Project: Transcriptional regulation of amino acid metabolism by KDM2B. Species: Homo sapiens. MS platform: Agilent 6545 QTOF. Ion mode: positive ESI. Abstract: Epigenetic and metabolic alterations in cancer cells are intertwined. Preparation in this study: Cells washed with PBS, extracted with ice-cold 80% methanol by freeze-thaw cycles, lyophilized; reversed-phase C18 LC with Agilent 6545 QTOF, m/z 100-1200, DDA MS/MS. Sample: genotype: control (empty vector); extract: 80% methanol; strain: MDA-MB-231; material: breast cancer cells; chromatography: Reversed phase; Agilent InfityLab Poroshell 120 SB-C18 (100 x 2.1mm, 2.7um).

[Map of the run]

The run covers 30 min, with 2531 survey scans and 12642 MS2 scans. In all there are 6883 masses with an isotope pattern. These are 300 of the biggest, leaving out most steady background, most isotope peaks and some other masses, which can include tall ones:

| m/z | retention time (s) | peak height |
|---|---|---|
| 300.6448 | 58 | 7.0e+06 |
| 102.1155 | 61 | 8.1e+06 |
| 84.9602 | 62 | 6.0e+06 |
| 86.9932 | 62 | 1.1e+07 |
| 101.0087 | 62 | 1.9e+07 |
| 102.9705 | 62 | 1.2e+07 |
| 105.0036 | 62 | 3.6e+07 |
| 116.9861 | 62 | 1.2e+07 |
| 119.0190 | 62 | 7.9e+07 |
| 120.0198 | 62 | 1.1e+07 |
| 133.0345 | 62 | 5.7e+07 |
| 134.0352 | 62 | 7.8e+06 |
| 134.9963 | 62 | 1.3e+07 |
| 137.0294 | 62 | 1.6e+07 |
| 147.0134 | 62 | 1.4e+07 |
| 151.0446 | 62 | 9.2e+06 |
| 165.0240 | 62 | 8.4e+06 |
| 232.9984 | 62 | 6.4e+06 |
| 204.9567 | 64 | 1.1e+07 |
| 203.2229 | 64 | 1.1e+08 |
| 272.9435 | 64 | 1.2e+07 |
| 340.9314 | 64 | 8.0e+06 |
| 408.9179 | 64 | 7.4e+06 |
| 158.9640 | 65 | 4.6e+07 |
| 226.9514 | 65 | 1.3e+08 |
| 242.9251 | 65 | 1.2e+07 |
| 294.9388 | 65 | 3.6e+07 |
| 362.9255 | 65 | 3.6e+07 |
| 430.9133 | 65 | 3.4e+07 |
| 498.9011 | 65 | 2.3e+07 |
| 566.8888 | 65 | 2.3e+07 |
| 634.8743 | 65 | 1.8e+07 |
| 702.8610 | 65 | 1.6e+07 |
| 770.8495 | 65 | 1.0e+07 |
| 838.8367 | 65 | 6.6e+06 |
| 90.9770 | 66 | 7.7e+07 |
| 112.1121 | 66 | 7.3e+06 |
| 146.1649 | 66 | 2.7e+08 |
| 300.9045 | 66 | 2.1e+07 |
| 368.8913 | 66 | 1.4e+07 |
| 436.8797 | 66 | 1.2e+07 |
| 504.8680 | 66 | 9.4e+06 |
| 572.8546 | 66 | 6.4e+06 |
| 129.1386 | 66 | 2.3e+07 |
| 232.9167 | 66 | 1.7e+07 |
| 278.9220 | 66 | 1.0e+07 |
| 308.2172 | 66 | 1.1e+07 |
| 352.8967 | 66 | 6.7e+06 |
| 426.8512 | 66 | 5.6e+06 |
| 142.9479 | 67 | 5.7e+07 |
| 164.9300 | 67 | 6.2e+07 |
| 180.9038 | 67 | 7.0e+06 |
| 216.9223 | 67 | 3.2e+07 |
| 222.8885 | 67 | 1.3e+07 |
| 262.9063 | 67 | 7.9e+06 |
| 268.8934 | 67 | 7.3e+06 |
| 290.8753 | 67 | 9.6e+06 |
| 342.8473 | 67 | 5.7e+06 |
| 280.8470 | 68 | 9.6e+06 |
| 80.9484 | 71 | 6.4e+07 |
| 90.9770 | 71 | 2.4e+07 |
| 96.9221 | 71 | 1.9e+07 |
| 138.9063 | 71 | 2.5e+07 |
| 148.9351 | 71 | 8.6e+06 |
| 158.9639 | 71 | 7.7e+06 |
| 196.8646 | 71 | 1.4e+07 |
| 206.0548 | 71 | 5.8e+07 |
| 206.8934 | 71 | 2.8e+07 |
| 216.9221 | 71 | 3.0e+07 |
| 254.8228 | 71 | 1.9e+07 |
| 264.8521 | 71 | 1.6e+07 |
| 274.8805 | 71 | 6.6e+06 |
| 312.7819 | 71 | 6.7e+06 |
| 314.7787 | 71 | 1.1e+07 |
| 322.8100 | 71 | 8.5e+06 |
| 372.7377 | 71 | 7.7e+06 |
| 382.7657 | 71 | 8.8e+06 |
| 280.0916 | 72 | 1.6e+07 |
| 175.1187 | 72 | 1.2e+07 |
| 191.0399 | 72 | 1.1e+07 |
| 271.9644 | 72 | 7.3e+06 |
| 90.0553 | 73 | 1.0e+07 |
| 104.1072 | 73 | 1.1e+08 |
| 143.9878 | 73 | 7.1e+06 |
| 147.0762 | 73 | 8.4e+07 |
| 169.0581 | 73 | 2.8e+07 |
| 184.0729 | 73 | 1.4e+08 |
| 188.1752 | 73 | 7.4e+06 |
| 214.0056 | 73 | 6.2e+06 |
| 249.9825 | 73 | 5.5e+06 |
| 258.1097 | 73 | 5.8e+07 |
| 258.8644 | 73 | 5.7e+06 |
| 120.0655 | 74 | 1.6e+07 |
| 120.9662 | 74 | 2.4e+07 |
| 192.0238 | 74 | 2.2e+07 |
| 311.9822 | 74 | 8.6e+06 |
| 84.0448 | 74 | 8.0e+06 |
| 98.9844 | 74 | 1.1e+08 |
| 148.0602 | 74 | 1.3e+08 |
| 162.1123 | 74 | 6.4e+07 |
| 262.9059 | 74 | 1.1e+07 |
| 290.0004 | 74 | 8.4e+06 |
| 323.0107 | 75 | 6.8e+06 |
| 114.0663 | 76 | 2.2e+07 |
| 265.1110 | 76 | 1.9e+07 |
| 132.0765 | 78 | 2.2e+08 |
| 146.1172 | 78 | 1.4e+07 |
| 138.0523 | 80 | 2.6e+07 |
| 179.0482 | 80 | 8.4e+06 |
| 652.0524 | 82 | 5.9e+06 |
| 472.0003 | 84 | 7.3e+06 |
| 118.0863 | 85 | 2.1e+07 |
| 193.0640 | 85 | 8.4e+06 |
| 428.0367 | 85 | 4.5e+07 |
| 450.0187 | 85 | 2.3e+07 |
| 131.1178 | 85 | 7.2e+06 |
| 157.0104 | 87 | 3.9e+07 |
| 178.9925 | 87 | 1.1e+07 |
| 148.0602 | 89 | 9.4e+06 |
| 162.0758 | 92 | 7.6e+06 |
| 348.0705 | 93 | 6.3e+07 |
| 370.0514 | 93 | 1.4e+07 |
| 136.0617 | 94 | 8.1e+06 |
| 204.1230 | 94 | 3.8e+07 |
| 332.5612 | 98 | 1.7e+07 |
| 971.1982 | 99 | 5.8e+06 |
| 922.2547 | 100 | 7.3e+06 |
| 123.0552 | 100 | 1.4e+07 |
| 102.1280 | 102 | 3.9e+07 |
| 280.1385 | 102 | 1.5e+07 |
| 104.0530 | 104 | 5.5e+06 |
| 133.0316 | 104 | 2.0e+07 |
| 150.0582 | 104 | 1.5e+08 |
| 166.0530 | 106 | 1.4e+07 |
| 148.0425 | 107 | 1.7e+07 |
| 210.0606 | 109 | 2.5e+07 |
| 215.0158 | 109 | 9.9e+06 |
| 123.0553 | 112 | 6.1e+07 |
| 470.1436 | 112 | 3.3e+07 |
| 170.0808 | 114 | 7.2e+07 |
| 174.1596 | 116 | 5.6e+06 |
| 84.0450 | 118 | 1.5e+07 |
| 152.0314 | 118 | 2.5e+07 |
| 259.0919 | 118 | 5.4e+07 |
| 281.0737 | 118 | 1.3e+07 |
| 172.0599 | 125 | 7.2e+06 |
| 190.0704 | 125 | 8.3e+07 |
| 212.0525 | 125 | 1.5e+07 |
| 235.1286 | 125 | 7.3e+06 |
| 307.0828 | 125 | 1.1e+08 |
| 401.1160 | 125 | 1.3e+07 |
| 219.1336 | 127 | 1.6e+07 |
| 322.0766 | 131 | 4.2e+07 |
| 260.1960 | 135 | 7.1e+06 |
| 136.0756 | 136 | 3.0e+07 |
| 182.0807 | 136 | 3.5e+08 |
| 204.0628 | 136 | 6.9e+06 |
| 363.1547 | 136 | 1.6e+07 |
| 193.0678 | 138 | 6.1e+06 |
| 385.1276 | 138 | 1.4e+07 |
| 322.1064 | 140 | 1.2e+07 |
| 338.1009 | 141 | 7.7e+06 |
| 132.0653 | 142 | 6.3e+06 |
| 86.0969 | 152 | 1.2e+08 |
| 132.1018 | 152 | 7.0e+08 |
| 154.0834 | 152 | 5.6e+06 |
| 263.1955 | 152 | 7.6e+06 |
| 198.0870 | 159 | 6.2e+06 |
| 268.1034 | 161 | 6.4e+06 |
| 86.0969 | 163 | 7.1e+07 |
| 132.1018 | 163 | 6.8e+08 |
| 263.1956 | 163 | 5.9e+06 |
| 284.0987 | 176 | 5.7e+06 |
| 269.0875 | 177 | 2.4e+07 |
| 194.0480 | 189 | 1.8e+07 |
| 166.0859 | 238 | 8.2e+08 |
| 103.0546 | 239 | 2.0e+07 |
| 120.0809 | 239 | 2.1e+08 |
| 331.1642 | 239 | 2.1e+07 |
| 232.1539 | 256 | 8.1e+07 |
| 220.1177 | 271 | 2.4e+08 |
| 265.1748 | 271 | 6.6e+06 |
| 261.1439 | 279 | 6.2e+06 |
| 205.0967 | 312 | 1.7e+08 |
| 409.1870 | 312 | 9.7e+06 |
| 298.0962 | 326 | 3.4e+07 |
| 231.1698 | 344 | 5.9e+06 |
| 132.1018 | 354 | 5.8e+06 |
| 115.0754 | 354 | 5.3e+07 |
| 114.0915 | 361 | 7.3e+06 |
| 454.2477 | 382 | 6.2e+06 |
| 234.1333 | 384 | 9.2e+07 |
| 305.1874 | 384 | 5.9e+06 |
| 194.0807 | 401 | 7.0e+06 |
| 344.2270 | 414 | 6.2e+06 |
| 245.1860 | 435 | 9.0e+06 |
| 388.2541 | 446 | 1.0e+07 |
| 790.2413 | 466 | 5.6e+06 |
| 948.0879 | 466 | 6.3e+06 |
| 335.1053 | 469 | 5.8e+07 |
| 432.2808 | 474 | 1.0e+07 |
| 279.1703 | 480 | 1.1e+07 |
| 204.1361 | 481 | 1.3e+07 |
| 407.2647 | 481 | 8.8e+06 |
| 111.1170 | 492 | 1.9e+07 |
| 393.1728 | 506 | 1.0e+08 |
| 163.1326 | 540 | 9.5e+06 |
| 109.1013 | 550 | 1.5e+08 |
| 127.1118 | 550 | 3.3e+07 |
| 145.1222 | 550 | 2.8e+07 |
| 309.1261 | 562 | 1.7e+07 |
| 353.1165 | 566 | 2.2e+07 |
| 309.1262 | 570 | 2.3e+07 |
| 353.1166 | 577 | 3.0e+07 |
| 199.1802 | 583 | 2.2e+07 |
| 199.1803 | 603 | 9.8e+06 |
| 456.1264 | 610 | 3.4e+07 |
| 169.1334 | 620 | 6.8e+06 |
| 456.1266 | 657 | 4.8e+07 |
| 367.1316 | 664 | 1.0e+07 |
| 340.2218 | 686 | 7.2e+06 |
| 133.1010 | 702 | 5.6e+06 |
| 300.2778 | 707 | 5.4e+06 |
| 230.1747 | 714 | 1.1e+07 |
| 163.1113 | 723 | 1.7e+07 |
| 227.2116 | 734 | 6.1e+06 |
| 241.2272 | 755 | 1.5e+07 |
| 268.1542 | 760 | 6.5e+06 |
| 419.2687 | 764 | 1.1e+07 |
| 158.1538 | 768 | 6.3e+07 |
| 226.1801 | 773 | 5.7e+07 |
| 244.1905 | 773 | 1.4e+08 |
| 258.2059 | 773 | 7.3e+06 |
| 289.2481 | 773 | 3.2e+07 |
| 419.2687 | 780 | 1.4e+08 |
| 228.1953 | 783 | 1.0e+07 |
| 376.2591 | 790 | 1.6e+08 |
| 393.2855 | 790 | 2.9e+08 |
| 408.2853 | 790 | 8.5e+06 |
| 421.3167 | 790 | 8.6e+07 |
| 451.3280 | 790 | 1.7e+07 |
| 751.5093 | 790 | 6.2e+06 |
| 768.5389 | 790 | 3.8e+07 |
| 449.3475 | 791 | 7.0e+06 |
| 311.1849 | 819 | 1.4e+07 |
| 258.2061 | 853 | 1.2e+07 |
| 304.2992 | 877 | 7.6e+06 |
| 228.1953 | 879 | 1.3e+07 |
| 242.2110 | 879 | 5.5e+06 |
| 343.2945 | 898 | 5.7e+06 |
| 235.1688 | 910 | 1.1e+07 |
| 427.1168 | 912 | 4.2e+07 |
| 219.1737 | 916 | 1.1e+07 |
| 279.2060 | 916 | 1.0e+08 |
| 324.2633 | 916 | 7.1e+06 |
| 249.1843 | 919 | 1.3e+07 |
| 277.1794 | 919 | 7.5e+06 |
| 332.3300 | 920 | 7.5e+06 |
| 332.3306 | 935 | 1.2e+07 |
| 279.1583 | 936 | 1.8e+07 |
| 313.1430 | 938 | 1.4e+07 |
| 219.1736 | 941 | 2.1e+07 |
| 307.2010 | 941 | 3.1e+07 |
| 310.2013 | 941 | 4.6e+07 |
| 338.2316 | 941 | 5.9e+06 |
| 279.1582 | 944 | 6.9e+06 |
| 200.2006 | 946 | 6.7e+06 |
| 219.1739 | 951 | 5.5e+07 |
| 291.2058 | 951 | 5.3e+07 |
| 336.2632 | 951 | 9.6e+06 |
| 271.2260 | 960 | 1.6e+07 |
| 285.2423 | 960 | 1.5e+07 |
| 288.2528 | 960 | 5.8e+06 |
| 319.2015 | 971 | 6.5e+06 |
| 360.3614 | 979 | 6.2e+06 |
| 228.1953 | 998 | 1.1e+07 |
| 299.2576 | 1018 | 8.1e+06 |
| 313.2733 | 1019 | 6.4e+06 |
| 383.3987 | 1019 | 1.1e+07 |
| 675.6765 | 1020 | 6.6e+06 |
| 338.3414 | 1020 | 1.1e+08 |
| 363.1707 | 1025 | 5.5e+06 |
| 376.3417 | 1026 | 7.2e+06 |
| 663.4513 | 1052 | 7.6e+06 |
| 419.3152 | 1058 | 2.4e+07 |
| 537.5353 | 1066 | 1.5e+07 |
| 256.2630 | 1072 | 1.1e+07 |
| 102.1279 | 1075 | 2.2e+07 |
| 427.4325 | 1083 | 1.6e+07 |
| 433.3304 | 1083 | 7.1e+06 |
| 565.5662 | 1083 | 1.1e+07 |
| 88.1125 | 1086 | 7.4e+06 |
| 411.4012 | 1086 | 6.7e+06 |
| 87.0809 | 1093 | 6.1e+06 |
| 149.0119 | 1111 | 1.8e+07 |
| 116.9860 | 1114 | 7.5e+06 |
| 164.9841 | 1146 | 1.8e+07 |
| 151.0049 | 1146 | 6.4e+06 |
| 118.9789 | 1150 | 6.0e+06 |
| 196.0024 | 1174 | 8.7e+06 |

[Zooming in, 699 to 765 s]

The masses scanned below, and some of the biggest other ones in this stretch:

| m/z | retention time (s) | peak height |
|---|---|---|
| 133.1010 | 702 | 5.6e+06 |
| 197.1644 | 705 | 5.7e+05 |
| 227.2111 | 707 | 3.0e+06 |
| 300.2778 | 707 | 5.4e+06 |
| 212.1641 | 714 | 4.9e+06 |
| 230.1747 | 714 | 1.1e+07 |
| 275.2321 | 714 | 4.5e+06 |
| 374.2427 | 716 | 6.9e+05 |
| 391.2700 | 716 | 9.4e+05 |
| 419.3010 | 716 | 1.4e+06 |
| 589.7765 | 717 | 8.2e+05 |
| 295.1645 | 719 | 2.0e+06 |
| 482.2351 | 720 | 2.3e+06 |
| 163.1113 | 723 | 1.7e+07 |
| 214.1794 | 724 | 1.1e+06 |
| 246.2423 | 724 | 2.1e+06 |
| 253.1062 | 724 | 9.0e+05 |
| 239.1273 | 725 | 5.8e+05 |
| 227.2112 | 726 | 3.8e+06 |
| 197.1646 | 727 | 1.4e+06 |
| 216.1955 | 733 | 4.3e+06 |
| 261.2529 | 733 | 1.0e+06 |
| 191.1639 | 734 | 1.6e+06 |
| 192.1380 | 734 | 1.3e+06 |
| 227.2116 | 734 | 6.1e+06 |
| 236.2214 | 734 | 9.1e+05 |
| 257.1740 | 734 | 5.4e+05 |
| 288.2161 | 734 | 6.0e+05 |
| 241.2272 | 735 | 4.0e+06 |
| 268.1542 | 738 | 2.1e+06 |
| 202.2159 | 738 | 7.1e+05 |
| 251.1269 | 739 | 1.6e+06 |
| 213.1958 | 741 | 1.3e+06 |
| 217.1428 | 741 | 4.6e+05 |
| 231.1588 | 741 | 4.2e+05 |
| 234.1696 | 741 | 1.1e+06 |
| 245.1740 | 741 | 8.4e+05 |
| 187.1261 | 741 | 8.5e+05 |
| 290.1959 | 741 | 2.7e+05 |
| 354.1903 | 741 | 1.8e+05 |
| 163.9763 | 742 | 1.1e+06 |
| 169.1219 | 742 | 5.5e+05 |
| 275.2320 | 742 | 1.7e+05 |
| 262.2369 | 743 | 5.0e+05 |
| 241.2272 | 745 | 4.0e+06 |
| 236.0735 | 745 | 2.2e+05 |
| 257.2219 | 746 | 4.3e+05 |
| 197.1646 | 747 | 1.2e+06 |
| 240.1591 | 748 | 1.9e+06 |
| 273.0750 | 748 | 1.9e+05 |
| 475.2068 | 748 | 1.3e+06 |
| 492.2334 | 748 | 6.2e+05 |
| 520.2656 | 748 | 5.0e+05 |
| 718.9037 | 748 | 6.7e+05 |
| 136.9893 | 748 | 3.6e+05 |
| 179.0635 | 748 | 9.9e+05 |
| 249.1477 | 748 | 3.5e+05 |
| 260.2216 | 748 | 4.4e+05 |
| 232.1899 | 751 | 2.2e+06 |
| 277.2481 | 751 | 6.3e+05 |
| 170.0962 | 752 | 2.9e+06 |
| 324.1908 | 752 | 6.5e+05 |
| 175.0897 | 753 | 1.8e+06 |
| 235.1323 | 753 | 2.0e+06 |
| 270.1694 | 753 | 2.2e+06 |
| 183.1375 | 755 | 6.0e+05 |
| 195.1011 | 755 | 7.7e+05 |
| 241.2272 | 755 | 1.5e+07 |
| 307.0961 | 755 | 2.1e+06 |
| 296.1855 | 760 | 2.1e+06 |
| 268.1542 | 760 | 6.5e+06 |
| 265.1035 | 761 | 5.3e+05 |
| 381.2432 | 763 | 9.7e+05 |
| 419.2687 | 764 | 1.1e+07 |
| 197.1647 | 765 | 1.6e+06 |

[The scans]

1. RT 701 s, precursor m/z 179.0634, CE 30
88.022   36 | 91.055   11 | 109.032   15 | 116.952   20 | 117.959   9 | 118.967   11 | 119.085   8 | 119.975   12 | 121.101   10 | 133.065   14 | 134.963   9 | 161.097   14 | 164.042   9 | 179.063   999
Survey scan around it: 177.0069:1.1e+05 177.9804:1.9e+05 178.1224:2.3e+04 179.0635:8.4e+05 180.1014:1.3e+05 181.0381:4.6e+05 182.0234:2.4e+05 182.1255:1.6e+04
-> Not annotated.

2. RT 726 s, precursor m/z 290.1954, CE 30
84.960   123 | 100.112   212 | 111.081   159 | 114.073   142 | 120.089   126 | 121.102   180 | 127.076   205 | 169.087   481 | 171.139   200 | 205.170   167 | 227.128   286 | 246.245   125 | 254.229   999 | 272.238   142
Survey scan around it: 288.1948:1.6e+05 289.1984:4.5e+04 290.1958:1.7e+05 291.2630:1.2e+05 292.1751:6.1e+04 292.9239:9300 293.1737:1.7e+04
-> Ion formula probably C14H28NO5+. This spectrum alone may not be enough to confirm it.

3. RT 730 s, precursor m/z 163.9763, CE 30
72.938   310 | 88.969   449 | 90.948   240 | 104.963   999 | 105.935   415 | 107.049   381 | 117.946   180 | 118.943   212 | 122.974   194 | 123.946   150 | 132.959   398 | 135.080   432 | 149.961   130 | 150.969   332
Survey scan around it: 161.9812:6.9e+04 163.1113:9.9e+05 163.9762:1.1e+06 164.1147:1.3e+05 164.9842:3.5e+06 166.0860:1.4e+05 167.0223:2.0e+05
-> Likely inorganic or metal-containing ion. Confidence 0.80.

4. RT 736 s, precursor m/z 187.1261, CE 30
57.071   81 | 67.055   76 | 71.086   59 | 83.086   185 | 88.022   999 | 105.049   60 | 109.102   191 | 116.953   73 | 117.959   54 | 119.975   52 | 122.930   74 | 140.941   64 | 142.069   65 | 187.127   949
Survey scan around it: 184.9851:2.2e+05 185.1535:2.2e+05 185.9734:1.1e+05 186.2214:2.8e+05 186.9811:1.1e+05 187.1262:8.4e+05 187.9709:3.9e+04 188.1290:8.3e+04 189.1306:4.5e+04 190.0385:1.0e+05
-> [M+H]+ of C9H18N2S; best candidate, uncertain: 3-cyclohexyl-1,1-dimethylthiourea, CN(C)C(=S)NC1CCCCC1. Confidence 0.60.
Assigned peaks:
- m/z 57.071 C4H9+ loss of C5H10N2S
- m/z 67.055 C5H7+ loss of C4H12N2S
- m/z 71.086 C5H11+ loss of C4H8N2S
- m/z 83.086 C6H11+ loss of C3H8N2S
- m/z 88.022 C3H6NS+ loss of C6H13N
- m/z 105.049 C3H9N2S+ loss of C6H10
- m/z 109.102 C8H13+ loss of CH6N2S
- m/z 142.069 C7H12NS+ loss of C2H7N
- m/z 187.127 precursor
Ranked candidates for C9H18N2S [M+H]+:
- 3-cyclohexyl-1,1-dimethylthiourea, CN(C)C(=S)NC1CCCCC1, p=0.60
- something else, p=0.40

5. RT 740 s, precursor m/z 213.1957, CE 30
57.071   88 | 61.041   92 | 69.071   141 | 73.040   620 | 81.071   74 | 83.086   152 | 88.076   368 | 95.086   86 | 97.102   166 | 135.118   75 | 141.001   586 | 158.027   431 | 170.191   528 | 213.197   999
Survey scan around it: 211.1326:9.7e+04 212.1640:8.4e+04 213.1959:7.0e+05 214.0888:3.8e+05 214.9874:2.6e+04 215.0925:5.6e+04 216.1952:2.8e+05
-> Ion C12H25N2O+, likely [M+H]+ of C12H24N2O; structure open. Confidence 0.79.
Assigned peaks:
- m/z 57.071 C4H9+ loss of C8H16N2O
- m/z 69.071 C5H9+ loss of C7H16N2O
- m/z 73.040 C2H5N2O+ loss of C10H20
- m/z 81.071 C6H9+ loss of C6H16N2O
- m/z 83.086 C6H11+ loss of C6H14N2O
- m/z 88.076 C4H10NO+ loss of C8H15N
- m/z 95.086 C7H11+ loss of C5H14N2O
- m/z 97.102 C7H13+ loss of C5H12N2O
- m/z 135.118 C10H15+
- m/z 170.191 C11H24N+ loss of HNCO
- m/z 213.197 precursor
Ranked candidates for C12H24N2O [M+H]+:
- CCCCCCCCC=CCNC(N)=O (in silico), p=0.11
- 5-nonyl-4,5-dihydro-1,3-oxazol-2-amine, CCCCCCCCCC1CN=C(N)O1, p=0.03
- something else, p=0.86

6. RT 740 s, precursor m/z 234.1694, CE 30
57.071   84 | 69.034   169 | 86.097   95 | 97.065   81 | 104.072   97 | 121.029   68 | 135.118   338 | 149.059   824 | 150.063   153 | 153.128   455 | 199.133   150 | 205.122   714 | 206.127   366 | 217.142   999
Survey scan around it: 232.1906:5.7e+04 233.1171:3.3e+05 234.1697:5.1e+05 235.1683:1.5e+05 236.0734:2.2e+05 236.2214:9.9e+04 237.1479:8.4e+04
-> Composition C11H24NO4+; not identified further.

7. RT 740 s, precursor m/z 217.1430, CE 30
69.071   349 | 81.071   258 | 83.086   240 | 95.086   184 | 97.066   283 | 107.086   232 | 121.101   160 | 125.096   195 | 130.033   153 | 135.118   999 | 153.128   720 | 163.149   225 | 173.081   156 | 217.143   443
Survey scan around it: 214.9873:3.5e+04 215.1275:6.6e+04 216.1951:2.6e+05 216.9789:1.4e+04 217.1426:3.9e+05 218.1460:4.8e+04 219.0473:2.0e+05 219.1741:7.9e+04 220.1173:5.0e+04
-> [M+H]+ of C11H20O4; best candidate, uncertain: Undecanedioic acid, O=C(O)CCCCCCCCCC(=O)O. Confidence 0.65.
Assigned peaks:
- m/z 69.071 C5H9+ loss of C6H12O4
- m/z 81.071 C6H9+ loss of C5H12O4
- m/z 83.086 C6H11+ loss of C5H10O4
- m/z 95.086 C7H11+ loss of C4H10O4
- m/z 97.066 C6H9O+ loss of C5H12O3
- m/z 107.086 C8H11+
- m/z 121.101 C9H13+
- m/z 125.096 C8H13O+ loss of C3H8O3
- m/z 135.118 C10H15+
- m/z 153.128 C10H17O+ loss of CH2O2 + H2O
- m/z 173.081 C8H13O4+ loss of C3H8
- m/z 217.143 precursor
Ranked candidates for C11H20O4 [M+H]+:
- Undecanedioic acid, O=C(O)CCCCCCCCCC(=O)O, p=0.65
- something else, p=0.35

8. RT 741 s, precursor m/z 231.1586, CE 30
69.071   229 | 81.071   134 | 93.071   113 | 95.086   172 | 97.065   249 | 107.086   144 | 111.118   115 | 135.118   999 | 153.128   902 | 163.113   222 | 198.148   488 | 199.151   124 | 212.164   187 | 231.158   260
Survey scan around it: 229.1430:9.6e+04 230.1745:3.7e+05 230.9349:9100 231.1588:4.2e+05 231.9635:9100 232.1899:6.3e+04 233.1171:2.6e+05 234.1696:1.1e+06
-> Tentatively 11-methoxy-11-oxoundecanoic acid, COC(=O)CCCCCCCCCC(=O)O or a related isomer (C12H22O4, [M+H]+). Confidence 0.51.
Assigned peaks:
- m/z 69.071 C5H9+ loss of C7H14O4
- m/z 81.071 C6H9+ loss of C6H14O4
- m/z 93.071 C7H9+
- m/z 95.086 C7H11+ loss of C5H12O4
- m/z 97.065 C6H9O+ loss of C6H14O3
- m/z 107.086 C8H11+
- m/z 111.118 C8H15+ loss of C4H8O4
- m/z 135.118 C10H15+
- m/z 153.128 C10H17O+ loss of C2H6O3
- m/z 163.113 C11H15O+
- m/z 231.158 precursor
Ranked candidates for C12H22O4 [M+H]+:
- 11-methoxy-11-oxoundecanoic acid, COC(=O)CCCCCCCCCC(=O)O, p=0.22
- Dodecanedioic acid, O=C(O)CCCCCCCCCCC(=O)O, p=0.13
- something else, p=0.65

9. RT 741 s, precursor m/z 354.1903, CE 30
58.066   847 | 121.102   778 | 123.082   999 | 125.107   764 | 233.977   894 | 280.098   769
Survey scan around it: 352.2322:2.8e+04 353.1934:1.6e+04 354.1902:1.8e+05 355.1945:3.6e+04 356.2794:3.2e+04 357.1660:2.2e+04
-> Ion formula probably C18H28NO6+. Confidence 0.51.
Assigned peaks:
- m/z 58.066 C3H8N+
- m/z 121.102 C9H13+
- m/z 123.082 C8H11O+

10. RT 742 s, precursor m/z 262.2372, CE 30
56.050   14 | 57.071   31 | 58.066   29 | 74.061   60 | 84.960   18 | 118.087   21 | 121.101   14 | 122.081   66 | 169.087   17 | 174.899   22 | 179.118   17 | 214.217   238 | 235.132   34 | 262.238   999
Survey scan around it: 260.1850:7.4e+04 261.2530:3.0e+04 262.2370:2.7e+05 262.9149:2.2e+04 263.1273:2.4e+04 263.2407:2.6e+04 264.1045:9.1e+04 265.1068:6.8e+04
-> Tentatively N,N-bis(2-hydroxyethyl)decan-1-amine oxide, CCCCCCCCCC[N+]([O-])(CCO)CCO or a related isomer (C14H31NO3, [M+H]+). Confidence 0.61.
Assigned peaks:
- m/z 56.050 C3H6N+
- m/z 57.071 C4H9+
- m/z 58.066 C3H8N+
- m/z 74.061 C3H8NO+ loss of C11H24O2
- m/z 118.087 C5H12NO2+ loss of C9H20O
- m/z 121.101 C9H13+
- m/z 122.081 C4H12NO3+ loss of C10H20
- m/z 214.217 C13H28NO+ loss of CH4O2
- m/z 262.238 precursor

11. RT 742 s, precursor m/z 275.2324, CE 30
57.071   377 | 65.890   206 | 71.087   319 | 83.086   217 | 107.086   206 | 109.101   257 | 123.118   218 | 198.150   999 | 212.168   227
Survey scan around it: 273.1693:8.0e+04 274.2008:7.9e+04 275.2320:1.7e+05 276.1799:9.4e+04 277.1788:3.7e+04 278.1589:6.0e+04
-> Ion formula probably C14H31N2O3+. Confidence 0.75.
Assigned peaks:
- m/z 57.071 C4H9+
- m/z 83.086 C6H11+ loss of C8H20N2O3
- m/z 107.086 C8H11+
- m/z 109.101 C8H13+
- m/z 123.118 C9H15+
- m/z 198.150 C11H20NO2+
Ranked candidates for C14H27NO3 [M+NH4]+:
- N-Lauroylglycine, CCCCCCCCCCCC(=O)NCC(=O)O, p=0.12
- something else, p=0.88

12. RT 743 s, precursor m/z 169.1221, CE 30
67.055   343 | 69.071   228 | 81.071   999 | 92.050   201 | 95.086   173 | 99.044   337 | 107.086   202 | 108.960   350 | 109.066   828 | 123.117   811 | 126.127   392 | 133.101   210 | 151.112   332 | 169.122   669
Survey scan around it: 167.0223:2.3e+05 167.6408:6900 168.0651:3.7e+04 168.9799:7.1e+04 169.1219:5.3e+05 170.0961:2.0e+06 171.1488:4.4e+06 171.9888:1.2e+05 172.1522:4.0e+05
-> Composition C10H17O2+; not identified further. Confidence 1.00.
Assigned peaks:
- m/z 67.055 C5H7+ loss of C5H10O2
- m/z 69.071 C5H9+ loss of C5H8O2
- m/z 81.071 C6H9+ loss of C4H8O2
- m/z 95.086 C7H11+ loss of C3H6O2
- m/z 99.044 C5H7O2+ loss of C5H10
- m/z 107.086 C8H11+ loss of C2H6O2
- m/z 109.066 C7H9O+ loss of C3H8O
- m/z 123.117 C9H15+ loss of CH2O2
- m/z 133.101 C10H13+ loss of 2 H2O
- m/z 151.112 C10H15O+ loss of H2O
- m/z 169.122 precursor

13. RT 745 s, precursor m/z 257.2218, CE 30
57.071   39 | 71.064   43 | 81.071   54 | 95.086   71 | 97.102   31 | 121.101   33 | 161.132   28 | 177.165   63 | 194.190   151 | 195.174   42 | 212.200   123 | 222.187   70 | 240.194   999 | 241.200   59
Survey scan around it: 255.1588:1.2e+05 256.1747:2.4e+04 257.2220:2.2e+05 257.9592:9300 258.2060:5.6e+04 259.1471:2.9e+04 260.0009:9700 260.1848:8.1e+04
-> Composition C14H29N2O2+; not identified further. A better scan would help confirm this.

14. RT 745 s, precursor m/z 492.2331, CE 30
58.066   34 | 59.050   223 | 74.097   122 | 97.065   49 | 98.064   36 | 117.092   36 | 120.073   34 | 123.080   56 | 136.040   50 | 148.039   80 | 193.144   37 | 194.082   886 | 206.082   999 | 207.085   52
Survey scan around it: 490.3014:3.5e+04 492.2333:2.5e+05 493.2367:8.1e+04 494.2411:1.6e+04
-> Candidate ion formulas, none certain: C24H34N3O8+ 0.65. The first would be C24H33N3O8 as [M+H]+. Under C24H34N3O8+: peaks explained: 206.082 C11H12NO3+, 194.082 C10H12NO3+, 148.039 C8H6NO2+, 136.040 C7H6NO2+, 123.080 C8H11O+, 97.065 C6H9O+, 74.097 C4H12N+, 59.050 C3H7O+.

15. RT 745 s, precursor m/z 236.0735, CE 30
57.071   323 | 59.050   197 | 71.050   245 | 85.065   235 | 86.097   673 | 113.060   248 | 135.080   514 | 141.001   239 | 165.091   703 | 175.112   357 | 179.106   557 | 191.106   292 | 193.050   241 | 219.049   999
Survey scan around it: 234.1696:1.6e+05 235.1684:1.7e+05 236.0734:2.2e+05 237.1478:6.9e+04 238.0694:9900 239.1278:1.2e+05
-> Ion formula probably C12H14NO2S+. Confidence 0.78.
Assigned peaks:
- m/z 57.071 C4H9+ loss of C8H5NO2S
- m/z 59.050 C3H7O+ loss of C9H7NOS
- m/z 71.050 C4H7O+ loss of C8H7NOS
- m/z 85.065 C5H9O+ loss of C7H5NOS
- m/z 113.060 C6H9O2+ loss of C6H5NS
- m/z 135.080 C9H11O+ loss of C3H3NOS
- m/z 141.001 C6H5O2S+ loss of C6H9N
- m/z 219.049 C12H11O2S+ loss of NH3
Ranked candidates for C12H10O2S [M+NH4]+:
- Diphenylsulfone, O=S(=O)(c1ccccc1)c1ccccc1, p=0.28
- something else, p=0.72

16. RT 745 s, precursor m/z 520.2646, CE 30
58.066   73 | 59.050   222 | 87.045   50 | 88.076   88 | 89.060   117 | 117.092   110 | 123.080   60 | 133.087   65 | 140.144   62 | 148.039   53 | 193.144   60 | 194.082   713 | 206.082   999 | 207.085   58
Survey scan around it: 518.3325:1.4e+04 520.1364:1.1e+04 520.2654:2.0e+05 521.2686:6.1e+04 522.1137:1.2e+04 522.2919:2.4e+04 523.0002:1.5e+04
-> Small ions: 148.039 C8H6NO2+, 140.144 C9H18N+, 133.087 C6H13O3+, 117.092 C6H13O2+, 89.060 C4H9O2+, 88.076 C4H10NO+. Candidate ion formulas, none certain: C26H38N3O8+ 0.26.

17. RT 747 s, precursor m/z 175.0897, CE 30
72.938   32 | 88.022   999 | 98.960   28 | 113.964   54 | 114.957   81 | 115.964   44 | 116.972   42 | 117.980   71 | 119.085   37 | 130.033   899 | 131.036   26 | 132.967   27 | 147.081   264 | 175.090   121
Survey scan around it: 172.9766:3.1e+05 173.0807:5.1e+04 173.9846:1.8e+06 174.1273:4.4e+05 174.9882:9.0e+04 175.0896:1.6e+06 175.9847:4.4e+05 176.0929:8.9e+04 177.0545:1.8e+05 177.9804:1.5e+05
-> Ion C7H15N2OS+, likely [M+H]+ of C7H14N2OS; structure open. Confidence 0.87.
Assigned peaks:
- m/z 88.022 C3H6NS+ loss of C4H9NO
- m/z 130.033 C5H8NOS+ loss of C2H7N
- m/z 175.090 precursor
Ranked candidates for C7H14N2OS [M+H]+:
- N,N-dimethylmorpholine-4-carbothioamide, CN(C)C(=S)N1CCOCC1, p=0.36
- something else, p=0.64

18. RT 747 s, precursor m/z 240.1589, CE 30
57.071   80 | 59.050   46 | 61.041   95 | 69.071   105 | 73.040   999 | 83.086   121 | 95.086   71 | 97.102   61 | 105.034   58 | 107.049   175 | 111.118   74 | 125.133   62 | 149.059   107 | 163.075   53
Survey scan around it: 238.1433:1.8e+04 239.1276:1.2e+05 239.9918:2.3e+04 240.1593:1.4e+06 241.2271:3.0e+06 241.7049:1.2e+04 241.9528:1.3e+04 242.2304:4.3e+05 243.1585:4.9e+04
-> Ion C13H22NO3+, likely [M+NH4]+ of C13H18O3; structure open. Some main peaks are unassigned, so the spectrum may be mixed.

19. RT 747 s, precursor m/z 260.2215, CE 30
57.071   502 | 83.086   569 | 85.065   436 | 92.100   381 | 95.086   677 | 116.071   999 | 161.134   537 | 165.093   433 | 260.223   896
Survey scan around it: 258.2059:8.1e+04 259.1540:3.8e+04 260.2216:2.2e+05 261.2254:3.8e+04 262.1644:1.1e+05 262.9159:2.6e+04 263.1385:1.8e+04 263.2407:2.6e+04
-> Ion formula probably C14H30NO3+. Confidence 0.86.
Assigned peaks:
- m/z 57.071 C4H9+
- m/z 83.086 C6H11+ loss of C8H19NO3
- m/z 85.065 C5H9O+ loss of C9H21NO2
- m/z 95.086 C7H11+
- m/z 116.071 C5H10NO2+ loss of C9H20O
- m/z 161.134 C12H17+
- m/z 260.223 precursor
Ranked candidates for C14H26O3 [M+NH4]+:
- 2-oxo-tetradecanoic acid, CCCCCCCCCCCCC(=O)C(=O)O, p=0.12
- something else, p=0.88

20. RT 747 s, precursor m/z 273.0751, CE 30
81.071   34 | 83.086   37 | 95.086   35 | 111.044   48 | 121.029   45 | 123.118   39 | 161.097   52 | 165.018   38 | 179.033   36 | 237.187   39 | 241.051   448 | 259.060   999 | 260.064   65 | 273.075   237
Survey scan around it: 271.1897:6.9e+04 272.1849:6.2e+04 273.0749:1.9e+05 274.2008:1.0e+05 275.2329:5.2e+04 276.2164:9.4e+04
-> Ion C15H13O5+, likely [M+H]+ of C15H12O5; structure open. Confidence 0.99. Likely class: Benzene and substituted derivatives.
Assigned peaks:
- m/z 111.044 C6H7O2+ loss of C9H6O3
- m/z 121.029 C7H5O2+ loss of C8H8O3
- m/z 241.051 C14H9O4+ loss of CH4O
- m/z 259.060 C14H11O5+ loss of CH2
- m/z 273.075 precursor
Ranked candidates for C15H12O5 [M+H]+:
- methyl 2-hydroxy-5-(2-hydroxybenzoyl)benzoate, COC(=O)c1cc(C(=O)c2ccccc2O)ccc1O, p=0.18
- something else, p=0.82

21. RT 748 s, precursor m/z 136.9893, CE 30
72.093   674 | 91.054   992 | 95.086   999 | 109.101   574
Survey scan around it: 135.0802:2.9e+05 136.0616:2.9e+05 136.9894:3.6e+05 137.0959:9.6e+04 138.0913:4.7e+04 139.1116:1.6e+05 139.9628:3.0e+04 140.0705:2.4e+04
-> Likely iron adduct ion: FeC2H9O3+. A better scan would help confirm this. Confidence 0.93.

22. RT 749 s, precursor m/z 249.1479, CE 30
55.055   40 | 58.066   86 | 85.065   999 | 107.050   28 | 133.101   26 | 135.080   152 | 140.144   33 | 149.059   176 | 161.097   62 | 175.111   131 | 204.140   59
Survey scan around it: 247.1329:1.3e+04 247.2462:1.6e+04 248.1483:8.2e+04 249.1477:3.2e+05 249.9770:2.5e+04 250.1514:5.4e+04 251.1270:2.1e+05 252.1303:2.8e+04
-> Composition C15H21O3+; not identified further. A better scan would help confirm this. Confidence 0.98.
Assigned peaks:
- m/z 55.055 C4H7+ loss of C11H14O3
- m/z 85.065 C5H9O+ loss of C10H12O2
- m/z 135.080 C9H11O+ loss of C6H10O2
- m/z 149.059 C9H9O2+ loss of C6H12O
- m/z 161.097 C11H13O+ loss of C4H8O2
Ranked candidates for C15H20O3 [M+H]+:
- 1-(4-ethoxyphenyl)-2-(1-methoxycyclobutyl)ethanone, CCOc1ccc(C(=O)CC2(OC)CCC2)cc1, p=0.07
- 1-(4-ethoxyphenyl)-2-(oxan-2-yl)ethanone, CCOc1ccc(C(=O)CC2CCCCO2)cc1, p=0.05
- something else, p=0.88

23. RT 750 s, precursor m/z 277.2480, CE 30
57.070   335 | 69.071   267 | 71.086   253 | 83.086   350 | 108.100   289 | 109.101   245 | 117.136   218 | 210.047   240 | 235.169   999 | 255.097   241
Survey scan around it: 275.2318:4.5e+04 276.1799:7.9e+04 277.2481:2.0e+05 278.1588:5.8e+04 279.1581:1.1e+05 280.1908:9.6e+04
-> Ion formula probably C14H33N2O3+. Another ion of the same compound would help confirm this.

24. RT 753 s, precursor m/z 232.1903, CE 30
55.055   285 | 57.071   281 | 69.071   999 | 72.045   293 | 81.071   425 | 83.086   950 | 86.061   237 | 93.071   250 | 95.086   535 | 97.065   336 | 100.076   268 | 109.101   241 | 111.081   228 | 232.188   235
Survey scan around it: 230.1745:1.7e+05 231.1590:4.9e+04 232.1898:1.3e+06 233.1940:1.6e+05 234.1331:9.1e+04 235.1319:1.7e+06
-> Composition C12H26NO3+; not identified further. Confidence 0.91.
Assigned peaks:
- m/z 55.055 C4H7+ loss of C8H19NO3
- m/z 57.071 C4H9+ loss of C8H17NO3
- m/z 69.071 C5H9+ loss of C7H17NO3
- m/z 72.045 C3H6NO+ loss of C9H20O2
- m/z 81.071 C6H9+
- m/z 83.086 C6H11+ loss of C6H15NO3
- m/z 86.061 C4H8NO+ loss of C8H18O2
- m/z 93.071 C7H9+
- m/z 95.086 C7H11+
- m/z 97.065 C6H9O+
- m/z 100.076 C5H10NO+ loss of C7H16O2
- m/z 109.101 C8H13+
- m/z 111.081 C7H11O+

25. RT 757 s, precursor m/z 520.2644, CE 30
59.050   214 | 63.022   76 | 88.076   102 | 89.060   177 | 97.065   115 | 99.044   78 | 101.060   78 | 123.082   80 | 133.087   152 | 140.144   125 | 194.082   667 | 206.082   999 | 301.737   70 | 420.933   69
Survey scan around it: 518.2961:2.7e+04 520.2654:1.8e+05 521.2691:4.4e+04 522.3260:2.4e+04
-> Small ions: 140.144 C9H18N+, 133.087 C6H13O3+, 101.060 C5H9O2+, 99.044 C5H7O2+, 97.065 C6H9O+, 89.060 C4H9O2+, 88.076 C4H10NO+. Candidate ion formulas, none certain: C26H38N3O8+ 0.35; C24H43NO9P+ 0.15.

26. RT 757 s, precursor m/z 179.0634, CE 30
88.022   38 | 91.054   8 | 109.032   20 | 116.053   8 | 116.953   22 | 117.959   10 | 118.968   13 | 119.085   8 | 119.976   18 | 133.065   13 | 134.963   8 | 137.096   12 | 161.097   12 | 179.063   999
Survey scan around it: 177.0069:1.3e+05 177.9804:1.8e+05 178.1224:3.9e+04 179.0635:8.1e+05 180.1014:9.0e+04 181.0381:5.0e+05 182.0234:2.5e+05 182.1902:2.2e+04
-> Small ions: 91.054 C7H7+.

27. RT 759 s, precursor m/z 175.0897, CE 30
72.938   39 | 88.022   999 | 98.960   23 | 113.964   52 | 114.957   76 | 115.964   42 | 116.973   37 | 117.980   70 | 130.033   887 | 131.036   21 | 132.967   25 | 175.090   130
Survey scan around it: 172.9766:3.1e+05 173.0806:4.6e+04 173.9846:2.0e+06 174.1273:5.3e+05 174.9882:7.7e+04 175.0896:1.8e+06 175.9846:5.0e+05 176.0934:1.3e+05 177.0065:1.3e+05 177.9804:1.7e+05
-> Ion C7H15N2OS+, likely [M+H]+ of C7H14N2OS; structure open. Confidence 0.89.
Assigned peaks:
- m/z 88.022 C3H6NS+ loss of C4H9NO
- m/z 130.033 C5H8NOS+ loss of C2H7N
- m/z 175.090 precursor
Ranked candidates for C7H14N2OS [M+H]+:
- N,N-dimethylmorpholine-4-carbothioamide, CN(C)C(=S)N1CCOCC1, p=0.37
- something else, p=0.63

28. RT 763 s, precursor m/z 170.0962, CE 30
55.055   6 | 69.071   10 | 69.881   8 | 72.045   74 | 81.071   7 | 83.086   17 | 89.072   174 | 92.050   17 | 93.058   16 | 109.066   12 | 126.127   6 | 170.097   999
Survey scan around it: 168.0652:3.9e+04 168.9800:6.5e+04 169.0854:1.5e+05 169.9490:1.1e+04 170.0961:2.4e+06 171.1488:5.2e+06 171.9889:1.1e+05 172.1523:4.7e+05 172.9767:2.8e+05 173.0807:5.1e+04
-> Composition C12H12N+; not identified further. May be an in-source fragment.

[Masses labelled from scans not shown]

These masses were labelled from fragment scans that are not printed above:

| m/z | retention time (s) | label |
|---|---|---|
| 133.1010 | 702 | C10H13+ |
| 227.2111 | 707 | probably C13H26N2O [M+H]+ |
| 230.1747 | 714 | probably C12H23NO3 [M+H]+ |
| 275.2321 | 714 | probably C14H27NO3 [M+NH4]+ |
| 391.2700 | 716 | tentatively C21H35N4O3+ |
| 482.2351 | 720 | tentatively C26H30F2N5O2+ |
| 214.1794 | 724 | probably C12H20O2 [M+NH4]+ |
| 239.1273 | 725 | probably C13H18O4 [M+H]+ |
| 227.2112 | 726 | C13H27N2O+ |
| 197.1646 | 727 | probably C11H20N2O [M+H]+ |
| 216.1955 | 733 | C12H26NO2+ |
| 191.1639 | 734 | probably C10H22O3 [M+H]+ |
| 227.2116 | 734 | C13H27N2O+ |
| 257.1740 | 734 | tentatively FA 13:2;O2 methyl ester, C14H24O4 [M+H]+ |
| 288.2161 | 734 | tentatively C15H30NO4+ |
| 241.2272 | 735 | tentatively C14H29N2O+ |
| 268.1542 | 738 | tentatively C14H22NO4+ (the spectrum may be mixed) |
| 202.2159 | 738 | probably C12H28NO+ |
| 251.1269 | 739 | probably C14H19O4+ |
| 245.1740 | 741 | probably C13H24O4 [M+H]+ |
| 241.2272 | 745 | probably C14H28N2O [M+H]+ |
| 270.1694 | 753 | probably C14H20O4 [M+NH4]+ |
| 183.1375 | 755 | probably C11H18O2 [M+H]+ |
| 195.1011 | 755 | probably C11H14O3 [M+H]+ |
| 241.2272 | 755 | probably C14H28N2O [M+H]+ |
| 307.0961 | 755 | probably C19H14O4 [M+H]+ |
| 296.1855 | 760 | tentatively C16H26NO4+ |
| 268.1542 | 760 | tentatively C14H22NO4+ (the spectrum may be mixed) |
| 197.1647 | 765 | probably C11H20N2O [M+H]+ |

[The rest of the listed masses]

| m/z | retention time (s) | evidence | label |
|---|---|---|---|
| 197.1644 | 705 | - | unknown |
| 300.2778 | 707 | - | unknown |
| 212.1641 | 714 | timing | probably [M+H-H2O]+ of the molecule that gives 230.1747 (C12H23NO3) |
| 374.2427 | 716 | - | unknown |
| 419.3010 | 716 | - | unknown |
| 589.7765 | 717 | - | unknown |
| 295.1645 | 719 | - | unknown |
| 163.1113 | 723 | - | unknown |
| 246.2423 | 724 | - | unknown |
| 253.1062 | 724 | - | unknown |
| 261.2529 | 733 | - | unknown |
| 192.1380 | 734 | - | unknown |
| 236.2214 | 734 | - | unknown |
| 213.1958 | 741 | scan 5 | probably C12H24N2O [M+H]+ |
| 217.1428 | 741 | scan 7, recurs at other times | tentatively Undecanedioic acid, C11H20O4 [M+H]+ (perhaps background, or a peak's tail) |
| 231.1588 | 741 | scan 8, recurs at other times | tentatively 11-methoxy-11-oxoundecanoic acid or an isomer, C12H22O4 [M+H]+ (perhaps background, or a peak's tail) |
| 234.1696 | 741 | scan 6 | probably C11H24NO4+ |
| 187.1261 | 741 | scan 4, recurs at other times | tentatively 3-cyclohexyl-1,1-dimethylthiourea, C9H18N2S [M+H]+ (perhaps background, or a peak's tail) |
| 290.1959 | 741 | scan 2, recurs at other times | tentatively C14H28NO5+ (perhaps background, or a peak's tail) |
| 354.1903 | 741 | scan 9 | tentatively C18H28NO6+ |
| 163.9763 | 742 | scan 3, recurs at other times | probably an inorganic or metal-containing ion (perhaps background, or a peak's tail) |
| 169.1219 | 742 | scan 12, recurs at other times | C10H17O2+ (perhaps background, or a peak's tail) |
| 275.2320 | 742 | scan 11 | tentatively C14H31N2O3+ |
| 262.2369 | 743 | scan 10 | tentatively N,N-bis(2-hydroxyethyl)decan-1-amine oxide or an isomer, C14H31NO3 [M+H]+, usually a lab contaminant |
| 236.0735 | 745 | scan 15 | tentatively C12H14NO2S+ |
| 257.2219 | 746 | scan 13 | probably C14H29N2O2+ |
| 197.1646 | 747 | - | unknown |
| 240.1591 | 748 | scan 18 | probably C13H18O3 [M+NH4]+ (the spectrum may be mixed) |
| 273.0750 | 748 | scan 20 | probably C15H12O5 [M+H]+ |
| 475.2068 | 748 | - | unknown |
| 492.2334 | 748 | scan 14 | unknown |
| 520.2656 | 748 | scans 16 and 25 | unknown |
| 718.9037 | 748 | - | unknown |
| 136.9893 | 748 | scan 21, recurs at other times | probably an iron adduct ion (perhaps background, or a peak's tail) |
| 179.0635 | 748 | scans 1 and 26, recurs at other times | unknown (perhaps background, or a peak's tail) |
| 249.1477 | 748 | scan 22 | probably C15H21O3+ |
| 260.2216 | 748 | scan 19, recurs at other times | tentatively C14H30NO3+ (perhaps background, or a peak's tail) |
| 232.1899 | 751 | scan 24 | C12H26NO3+ |
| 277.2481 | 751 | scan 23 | tentatively C14H33N2O3+ |
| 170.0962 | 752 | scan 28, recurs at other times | probably C12H12N+ (perhaps background, or a peak's tail) |
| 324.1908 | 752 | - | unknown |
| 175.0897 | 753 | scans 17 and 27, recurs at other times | probably C7H14N2OS [M+H]+ (perhaps background, or a peak's tail) |
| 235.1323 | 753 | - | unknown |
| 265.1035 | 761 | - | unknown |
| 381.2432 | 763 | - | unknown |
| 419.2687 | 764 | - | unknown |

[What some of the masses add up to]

- At 714 s, 2 masses probably come from one molecule, C12H23NO3: 230.1747 [M+H]+ and 212.1641 [M+H-H2O]+.